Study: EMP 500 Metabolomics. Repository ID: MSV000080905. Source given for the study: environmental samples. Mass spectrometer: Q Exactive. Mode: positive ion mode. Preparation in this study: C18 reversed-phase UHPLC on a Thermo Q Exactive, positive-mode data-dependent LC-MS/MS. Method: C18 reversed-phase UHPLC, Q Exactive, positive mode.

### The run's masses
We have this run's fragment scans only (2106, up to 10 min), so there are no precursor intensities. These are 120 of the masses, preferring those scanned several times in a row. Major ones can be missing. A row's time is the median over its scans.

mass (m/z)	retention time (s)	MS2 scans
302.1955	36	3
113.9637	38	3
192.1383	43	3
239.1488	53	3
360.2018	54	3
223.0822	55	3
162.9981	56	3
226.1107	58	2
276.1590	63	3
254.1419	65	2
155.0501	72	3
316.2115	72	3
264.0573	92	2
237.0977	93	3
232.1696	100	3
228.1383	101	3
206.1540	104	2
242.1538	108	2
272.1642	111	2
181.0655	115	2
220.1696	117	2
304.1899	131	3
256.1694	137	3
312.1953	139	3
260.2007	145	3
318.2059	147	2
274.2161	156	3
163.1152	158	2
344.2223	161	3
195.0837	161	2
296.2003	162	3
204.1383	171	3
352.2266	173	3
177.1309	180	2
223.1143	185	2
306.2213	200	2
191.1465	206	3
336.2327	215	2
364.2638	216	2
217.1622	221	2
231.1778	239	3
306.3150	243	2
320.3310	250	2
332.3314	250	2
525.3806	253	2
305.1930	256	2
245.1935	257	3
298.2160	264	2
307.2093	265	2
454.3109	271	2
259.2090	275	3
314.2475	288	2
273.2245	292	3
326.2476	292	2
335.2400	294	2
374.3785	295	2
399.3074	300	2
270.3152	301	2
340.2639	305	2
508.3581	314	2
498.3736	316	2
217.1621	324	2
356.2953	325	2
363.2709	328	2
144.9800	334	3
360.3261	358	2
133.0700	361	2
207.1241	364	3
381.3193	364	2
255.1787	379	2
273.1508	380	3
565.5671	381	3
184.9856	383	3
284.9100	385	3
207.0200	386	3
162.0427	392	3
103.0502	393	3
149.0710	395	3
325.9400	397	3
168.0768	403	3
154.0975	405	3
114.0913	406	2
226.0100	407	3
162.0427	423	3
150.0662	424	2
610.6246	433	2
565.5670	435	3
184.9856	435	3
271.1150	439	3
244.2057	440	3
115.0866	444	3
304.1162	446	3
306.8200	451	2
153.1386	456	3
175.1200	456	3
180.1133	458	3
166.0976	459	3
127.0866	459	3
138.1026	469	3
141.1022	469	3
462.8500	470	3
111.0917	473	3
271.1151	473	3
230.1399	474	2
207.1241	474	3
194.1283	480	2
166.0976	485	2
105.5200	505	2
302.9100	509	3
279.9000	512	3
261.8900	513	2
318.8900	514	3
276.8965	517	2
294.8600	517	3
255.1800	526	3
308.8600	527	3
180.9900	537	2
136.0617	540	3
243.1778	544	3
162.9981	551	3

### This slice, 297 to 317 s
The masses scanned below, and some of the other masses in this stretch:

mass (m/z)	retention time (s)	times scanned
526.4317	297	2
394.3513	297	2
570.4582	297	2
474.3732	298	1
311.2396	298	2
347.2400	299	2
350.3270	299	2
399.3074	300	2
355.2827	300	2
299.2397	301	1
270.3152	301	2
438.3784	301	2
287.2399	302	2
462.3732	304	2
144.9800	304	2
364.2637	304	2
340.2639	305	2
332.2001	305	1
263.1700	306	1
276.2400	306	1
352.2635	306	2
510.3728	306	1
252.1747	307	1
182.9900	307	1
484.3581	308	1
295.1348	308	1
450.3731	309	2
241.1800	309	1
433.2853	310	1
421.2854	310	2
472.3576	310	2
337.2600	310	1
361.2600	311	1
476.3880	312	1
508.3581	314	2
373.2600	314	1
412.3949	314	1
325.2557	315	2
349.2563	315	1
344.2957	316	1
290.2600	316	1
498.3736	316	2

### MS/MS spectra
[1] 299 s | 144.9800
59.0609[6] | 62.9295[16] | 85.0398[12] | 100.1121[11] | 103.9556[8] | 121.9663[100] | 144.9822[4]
No annotation.

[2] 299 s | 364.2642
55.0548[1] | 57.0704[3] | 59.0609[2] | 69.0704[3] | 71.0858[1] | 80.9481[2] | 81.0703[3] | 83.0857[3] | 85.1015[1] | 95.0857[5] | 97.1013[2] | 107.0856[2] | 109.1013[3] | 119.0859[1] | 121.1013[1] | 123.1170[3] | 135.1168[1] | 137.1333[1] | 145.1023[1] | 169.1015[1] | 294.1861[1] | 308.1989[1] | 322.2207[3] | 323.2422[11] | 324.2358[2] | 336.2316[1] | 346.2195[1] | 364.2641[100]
Neutral losses: C2H4 to 336.2316. Low-mass fragments fit 169.1015 C13H13+, 137.1333 C10H17+, 135.1168 C10H15+, 123.1170 C9H15+, 121.1013 C9H13+, 119.0859 C9H11+, 109.1013 C8H13+, 107.0856 C8H11+, 97.1013 C7H13+, 95.0857 C7H11+, 85.1015 C6H13+, 83.0857 C6H11+, 81.0703 C6H9+, 71.0858 C5H11+, 69.0704 C5H9+, 59.0609 C2H7N2+, 57.0704 C4H9+, 55.0548 C4H7+.

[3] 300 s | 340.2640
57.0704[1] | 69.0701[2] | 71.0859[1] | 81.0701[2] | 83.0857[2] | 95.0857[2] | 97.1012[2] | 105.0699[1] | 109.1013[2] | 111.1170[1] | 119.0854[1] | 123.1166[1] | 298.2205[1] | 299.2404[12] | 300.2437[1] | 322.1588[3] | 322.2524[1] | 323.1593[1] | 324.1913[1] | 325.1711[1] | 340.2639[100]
Low-mass fragments fit 123.1166 C9H15+, 111.1170 C8H15+, 109.1013 C8H13+, 97.1012 C7H13+, 95.0857 C7H11+, 83.0857 C6H11+, 81.0701 C6H9+, 71.0859 C5H11+, 69.0701 C5H9+, 57.0704 C4H9+.

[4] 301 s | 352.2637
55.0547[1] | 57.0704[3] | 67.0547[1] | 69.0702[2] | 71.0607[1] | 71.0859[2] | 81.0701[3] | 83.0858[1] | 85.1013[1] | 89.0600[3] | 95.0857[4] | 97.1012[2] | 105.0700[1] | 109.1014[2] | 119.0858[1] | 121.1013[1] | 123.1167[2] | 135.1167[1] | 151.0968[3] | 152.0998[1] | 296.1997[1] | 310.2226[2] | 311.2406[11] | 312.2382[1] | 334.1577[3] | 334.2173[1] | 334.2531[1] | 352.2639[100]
Ion formula probably C24H34NO+. Another ion of the same compound would help confirm this.

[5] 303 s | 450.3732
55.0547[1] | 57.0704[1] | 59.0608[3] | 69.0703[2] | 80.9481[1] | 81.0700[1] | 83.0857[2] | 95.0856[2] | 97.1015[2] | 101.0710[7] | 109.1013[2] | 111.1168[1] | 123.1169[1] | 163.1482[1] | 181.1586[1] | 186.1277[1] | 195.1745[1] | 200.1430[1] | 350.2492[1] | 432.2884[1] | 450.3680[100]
Low-mass fragments fit 163.1482 C12H19+, 123.1169 C9H15+, 111.1168 C8H15+, 109.1013 C8H13+, 101.0710 C4H9N2O+, 97.1015 C7H13+, 95.0856 C7H11+, 83.0857 C6H11+, 81.0700 C6H9+, 69.0703 C5H9+, 59.0608 C2H7N2+, 57.0704 C4H9+, 55.0547 C4H7+.

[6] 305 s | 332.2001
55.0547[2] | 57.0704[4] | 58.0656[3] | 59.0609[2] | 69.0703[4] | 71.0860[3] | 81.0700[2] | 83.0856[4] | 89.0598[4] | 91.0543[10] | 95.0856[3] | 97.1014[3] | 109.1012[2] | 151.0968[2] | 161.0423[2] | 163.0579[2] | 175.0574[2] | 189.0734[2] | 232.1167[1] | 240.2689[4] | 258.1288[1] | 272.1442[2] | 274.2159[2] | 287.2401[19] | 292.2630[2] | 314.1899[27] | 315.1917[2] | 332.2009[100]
Neutral losses: H2O to 314.1899. Low-mass fragments fit 109.1012 C8H13+, 97.1014 C7H13+, 95.0856 C7H11+, 91.0543 C7H7+, 89.0598 C4H9O2+, 83.0856 C6H11+, 81.0700 C6H9+, 71.0860 C5H11+, 69.0703 C5H9+, 59.0609 C2H7N2+, 58.0656 C3H8N+, 57.0704 C4H9+, 55.0547 C4H7+.

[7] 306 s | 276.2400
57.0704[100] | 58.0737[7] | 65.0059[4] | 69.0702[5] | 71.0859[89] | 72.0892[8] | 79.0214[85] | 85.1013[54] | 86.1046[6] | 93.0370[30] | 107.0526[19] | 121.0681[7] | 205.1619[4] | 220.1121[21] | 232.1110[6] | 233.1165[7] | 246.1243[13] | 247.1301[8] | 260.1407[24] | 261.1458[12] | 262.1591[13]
Low-mass fragments fit 85.1013 C6H13+, 71.0859 C5H11+, 57.0704 C4H9+.

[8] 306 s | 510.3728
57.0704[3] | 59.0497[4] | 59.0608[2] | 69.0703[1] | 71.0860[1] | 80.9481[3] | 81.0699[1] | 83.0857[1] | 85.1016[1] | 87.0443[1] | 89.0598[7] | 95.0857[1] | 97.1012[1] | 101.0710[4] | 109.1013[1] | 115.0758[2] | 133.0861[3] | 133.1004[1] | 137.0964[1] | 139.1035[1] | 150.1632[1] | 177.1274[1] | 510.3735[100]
Low-mass fragments fit 137.0964 C9H13O+, 133.1004 C10H13+, 133.0861 C6H13O3+, 115.0758 C6H11O2+, 109.1013 C8H13+, 101.0710 C4H9N2O+, 97.1012 C7H13+, 95.0857 C7H11+, 89.0598 C4H9O2+, 87.0443 C4H7O2+, 85.1016 C6H13+, 83.0857 C6H11+, 81.0699 C6H9+, 71.0860 C5H11+, 69.0703 C5H9+, 59.0608 C2H7N2+, 59.0497 C3H7O+, 57.0704 C4H9+.

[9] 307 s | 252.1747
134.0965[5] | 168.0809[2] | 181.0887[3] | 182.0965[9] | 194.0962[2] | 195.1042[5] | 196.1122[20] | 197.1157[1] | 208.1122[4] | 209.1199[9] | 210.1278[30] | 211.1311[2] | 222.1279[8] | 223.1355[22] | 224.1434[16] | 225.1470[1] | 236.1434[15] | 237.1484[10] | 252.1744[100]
C18H22N+; most likely C18H21N as [M+H]+. No structure assigned. Confidence 0.94.
Fragment ions:
134.0965 C9H12N+ (C9H10 lost)
168.0809 C12H10N+ (C6H12 lost)
182.0965 C13H12N+ (C5H10 lost)
194.0962 C14H12N+ (C4H10 lost)
195.1042 C14H13N+•
196.1122 C14H14N+ (C4H8 lost)
208.1122 C15H14N+ (C3H8 lost)
209.1199 C15H15N+•
210.1278 C15H16N+ (C3H6 lost)
222.1279 C16H16N+ (C2H6 lost)
223.1355 C16H17N+•
224.1434 C16H18N+ (C2H4 lost)
236.1434 C17H18N+ (CH4 lost)
252.1744 C18H22N+ precursor

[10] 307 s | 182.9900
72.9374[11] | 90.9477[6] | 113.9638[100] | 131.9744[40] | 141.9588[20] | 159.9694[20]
Likely inorganic or metal-containing ion. Confidence 0.80.

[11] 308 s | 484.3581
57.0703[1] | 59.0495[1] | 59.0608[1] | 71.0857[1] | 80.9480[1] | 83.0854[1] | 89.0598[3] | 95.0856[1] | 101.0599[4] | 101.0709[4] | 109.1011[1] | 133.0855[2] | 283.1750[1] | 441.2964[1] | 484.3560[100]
Low-mass fragments fit 109.1011 C8H13+, 101.0709 C4H9N2O+, 101.0599 C5H9O2+, 95.0856 C7H11+, 89.0598 C4H9O2+, 83.0854 C6H11+, 71.0857 C5H11+, 59.0608 C2H7N2+, 59.0495 C3H7O+, 57.0703 C4H9+.

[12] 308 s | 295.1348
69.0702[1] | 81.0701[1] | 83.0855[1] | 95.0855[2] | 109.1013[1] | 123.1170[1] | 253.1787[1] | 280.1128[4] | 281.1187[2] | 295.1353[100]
Low-mass fragments fit 123.1170 C9H15+, 109.1013 C8H13+, 95.0855 C7H11+, 83.0855 C6H11+, 81.0701 C6H9+, 69.0702 C5H9+. Candidate ion formulas, none certain: C17H16FN4+, score 0.48.

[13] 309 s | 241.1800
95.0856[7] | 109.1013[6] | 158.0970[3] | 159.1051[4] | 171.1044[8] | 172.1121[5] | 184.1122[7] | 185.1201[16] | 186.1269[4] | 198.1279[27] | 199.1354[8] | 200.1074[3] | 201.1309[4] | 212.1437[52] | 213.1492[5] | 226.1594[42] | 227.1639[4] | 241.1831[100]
Low-mass fragments fit 109.1013 C8H13+, 95.0856 C7H11+.

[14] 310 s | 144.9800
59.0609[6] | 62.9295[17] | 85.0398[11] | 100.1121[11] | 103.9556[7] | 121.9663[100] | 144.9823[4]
Likely inorganic or metal-containing ion. This scan alone may not settle the call. Confidence 0.76.

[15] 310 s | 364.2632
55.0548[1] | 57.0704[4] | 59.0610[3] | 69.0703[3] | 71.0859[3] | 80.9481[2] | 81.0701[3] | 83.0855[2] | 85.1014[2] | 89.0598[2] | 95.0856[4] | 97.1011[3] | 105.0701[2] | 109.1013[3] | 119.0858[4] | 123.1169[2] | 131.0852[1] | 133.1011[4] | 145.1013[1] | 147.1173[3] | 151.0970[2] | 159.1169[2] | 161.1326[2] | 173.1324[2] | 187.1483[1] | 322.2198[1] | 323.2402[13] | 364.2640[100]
Ion formula probably C25H34NO+. Another ion of the same compound would help confirm this. Confidence 0.89.
Fragment ions:
55.0548 C4H7+
57.0704 C4H9+
69.0703 C5H9+
71.0859 C5H11+
81.0701 C6H9+
83.0855 C6H11+
85.1014 C6H13+
95.0856 C7H11+
97.1011 C7H13+
105.0701 C8H9+
109.1013 C8H13+
119.0858 C9H11+
123.1169 C9H15+
131.0852 C10H11+
133.1011 C10H13+
145.1013 C11H13+
147.1173 C11H15+
159.1169 C12H15+
161.1326 C12H17+
173.1324 C13H17+ (C12H17NO lost)
187.1483 C14H19+ (C11H15NO lost)
364.2640 C25H34NO+ precursor

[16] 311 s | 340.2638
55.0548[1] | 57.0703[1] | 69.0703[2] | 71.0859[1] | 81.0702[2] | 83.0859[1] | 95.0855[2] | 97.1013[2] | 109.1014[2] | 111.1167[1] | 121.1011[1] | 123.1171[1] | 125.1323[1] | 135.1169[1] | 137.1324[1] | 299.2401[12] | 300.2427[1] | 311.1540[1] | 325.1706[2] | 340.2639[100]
Ion formula probably C23H34NO+. Another ion of the same compound would help confirm this.

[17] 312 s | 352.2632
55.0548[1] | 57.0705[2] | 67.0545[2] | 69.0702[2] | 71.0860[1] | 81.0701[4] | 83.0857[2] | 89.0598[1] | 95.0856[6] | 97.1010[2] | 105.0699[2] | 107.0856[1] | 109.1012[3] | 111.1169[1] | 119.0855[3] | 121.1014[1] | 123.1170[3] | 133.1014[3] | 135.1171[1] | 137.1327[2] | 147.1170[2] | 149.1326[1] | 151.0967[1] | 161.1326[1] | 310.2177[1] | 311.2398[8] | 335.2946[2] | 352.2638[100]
Ion formula probably C24H34NO+. Another ion of the same compound would help confirm this. Confidence 0.65.
Fragment ions:
55.0548 C4H7+
57.0705 C4H9+
67.0545 C5H7+
69.0702 C5H9+
71.0860 C5H11+
81.0701 C6H9+
83.0857 C6H11+
95.0856 C7H11+
97.1010 C7H13+
105.0699 C8H9+
107.0856 C8H11+
109.1012 C8H13+
111.1169 C8H15+
119.0855 C9H11+
121.1014 C9H13+
123.1170 C9H15+
133.1014 C10H13+
135.1171 C10H15+
137.1327 C10H17+
147.1170 C11H15+
149.1326 C11H17+
161.1326 C12H17+ (C12H17NO lost)
310.2177 C21H28NO+ (C3H6 lost)
352.2638 C24H34NO+ precursor

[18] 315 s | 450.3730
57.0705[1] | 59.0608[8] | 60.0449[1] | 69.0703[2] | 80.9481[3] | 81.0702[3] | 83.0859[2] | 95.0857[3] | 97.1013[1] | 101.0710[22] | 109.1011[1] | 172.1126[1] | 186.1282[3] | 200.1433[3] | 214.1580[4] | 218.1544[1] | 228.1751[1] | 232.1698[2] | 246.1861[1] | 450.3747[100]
Low-mass fragments fit 172.1126 C12H14N+, 109.1011 C8H13+, 101.0710 C4H9N2O+, 95.0857 C7H11+, 83.0859 C6H11+, 81.0702 C6H9+, 69.0703 C5H9+, 60.0449 C2H6NO+, 59.0608 C2H7N2+.

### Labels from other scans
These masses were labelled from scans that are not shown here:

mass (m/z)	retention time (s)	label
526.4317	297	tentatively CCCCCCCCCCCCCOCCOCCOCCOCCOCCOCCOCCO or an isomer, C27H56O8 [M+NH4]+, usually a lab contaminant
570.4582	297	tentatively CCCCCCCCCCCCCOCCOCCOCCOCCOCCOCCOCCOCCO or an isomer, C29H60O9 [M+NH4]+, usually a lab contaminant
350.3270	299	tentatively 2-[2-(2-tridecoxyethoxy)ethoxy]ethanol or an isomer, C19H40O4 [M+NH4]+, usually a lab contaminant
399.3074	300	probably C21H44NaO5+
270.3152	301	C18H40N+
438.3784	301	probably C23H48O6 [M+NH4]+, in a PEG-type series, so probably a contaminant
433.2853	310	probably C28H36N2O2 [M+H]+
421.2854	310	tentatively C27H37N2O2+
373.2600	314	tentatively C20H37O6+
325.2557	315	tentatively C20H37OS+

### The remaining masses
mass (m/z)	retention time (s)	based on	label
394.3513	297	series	likely a PEG-type polymer or detergent, one of a series with steps of C2H4O
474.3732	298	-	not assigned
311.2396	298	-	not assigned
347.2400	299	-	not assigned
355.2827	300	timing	probably [M+Na]+ of the molecule that gives 350.3270 (tentatively 2-[2-(2-tridecoxyethoxy)ethoxy]ethanol or an isomer), usually a lab contaminant
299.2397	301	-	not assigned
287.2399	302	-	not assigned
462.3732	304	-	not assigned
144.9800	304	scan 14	probably an inorganic or metal-containing ion
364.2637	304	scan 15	tentatively C25H34NO+
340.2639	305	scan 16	tentatively C23H34NO+
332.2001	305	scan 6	not assigned
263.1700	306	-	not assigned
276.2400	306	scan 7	not assigned
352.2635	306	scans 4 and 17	tentatively C24H34NO+
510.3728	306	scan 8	not assigned
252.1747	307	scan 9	probably C18H21N [M+H]+
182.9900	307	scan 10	probably an inorganic or metal-containing ion
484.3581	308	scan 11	not assigned
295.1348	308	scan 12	not assigned
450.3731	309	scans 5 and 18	not assigned
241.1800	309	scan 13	not assigned
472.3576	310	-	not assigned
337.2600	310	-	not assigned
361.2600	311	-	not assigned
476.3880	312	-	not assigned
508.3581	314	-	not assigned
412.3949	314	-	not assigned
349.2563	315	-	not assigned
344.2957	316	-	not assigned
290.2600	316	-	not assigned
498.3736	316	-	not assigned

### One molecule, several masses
- At 299 s, 2 masses probably come from one molecule, tentatively 2-[2-(2-tridecoxyethoxy)ethoxy]ethanol or an isomer (C19H40O4), usually a lab contaminant: 350.3270 [M+NH4]+ and 355.2827 [M+Na]+.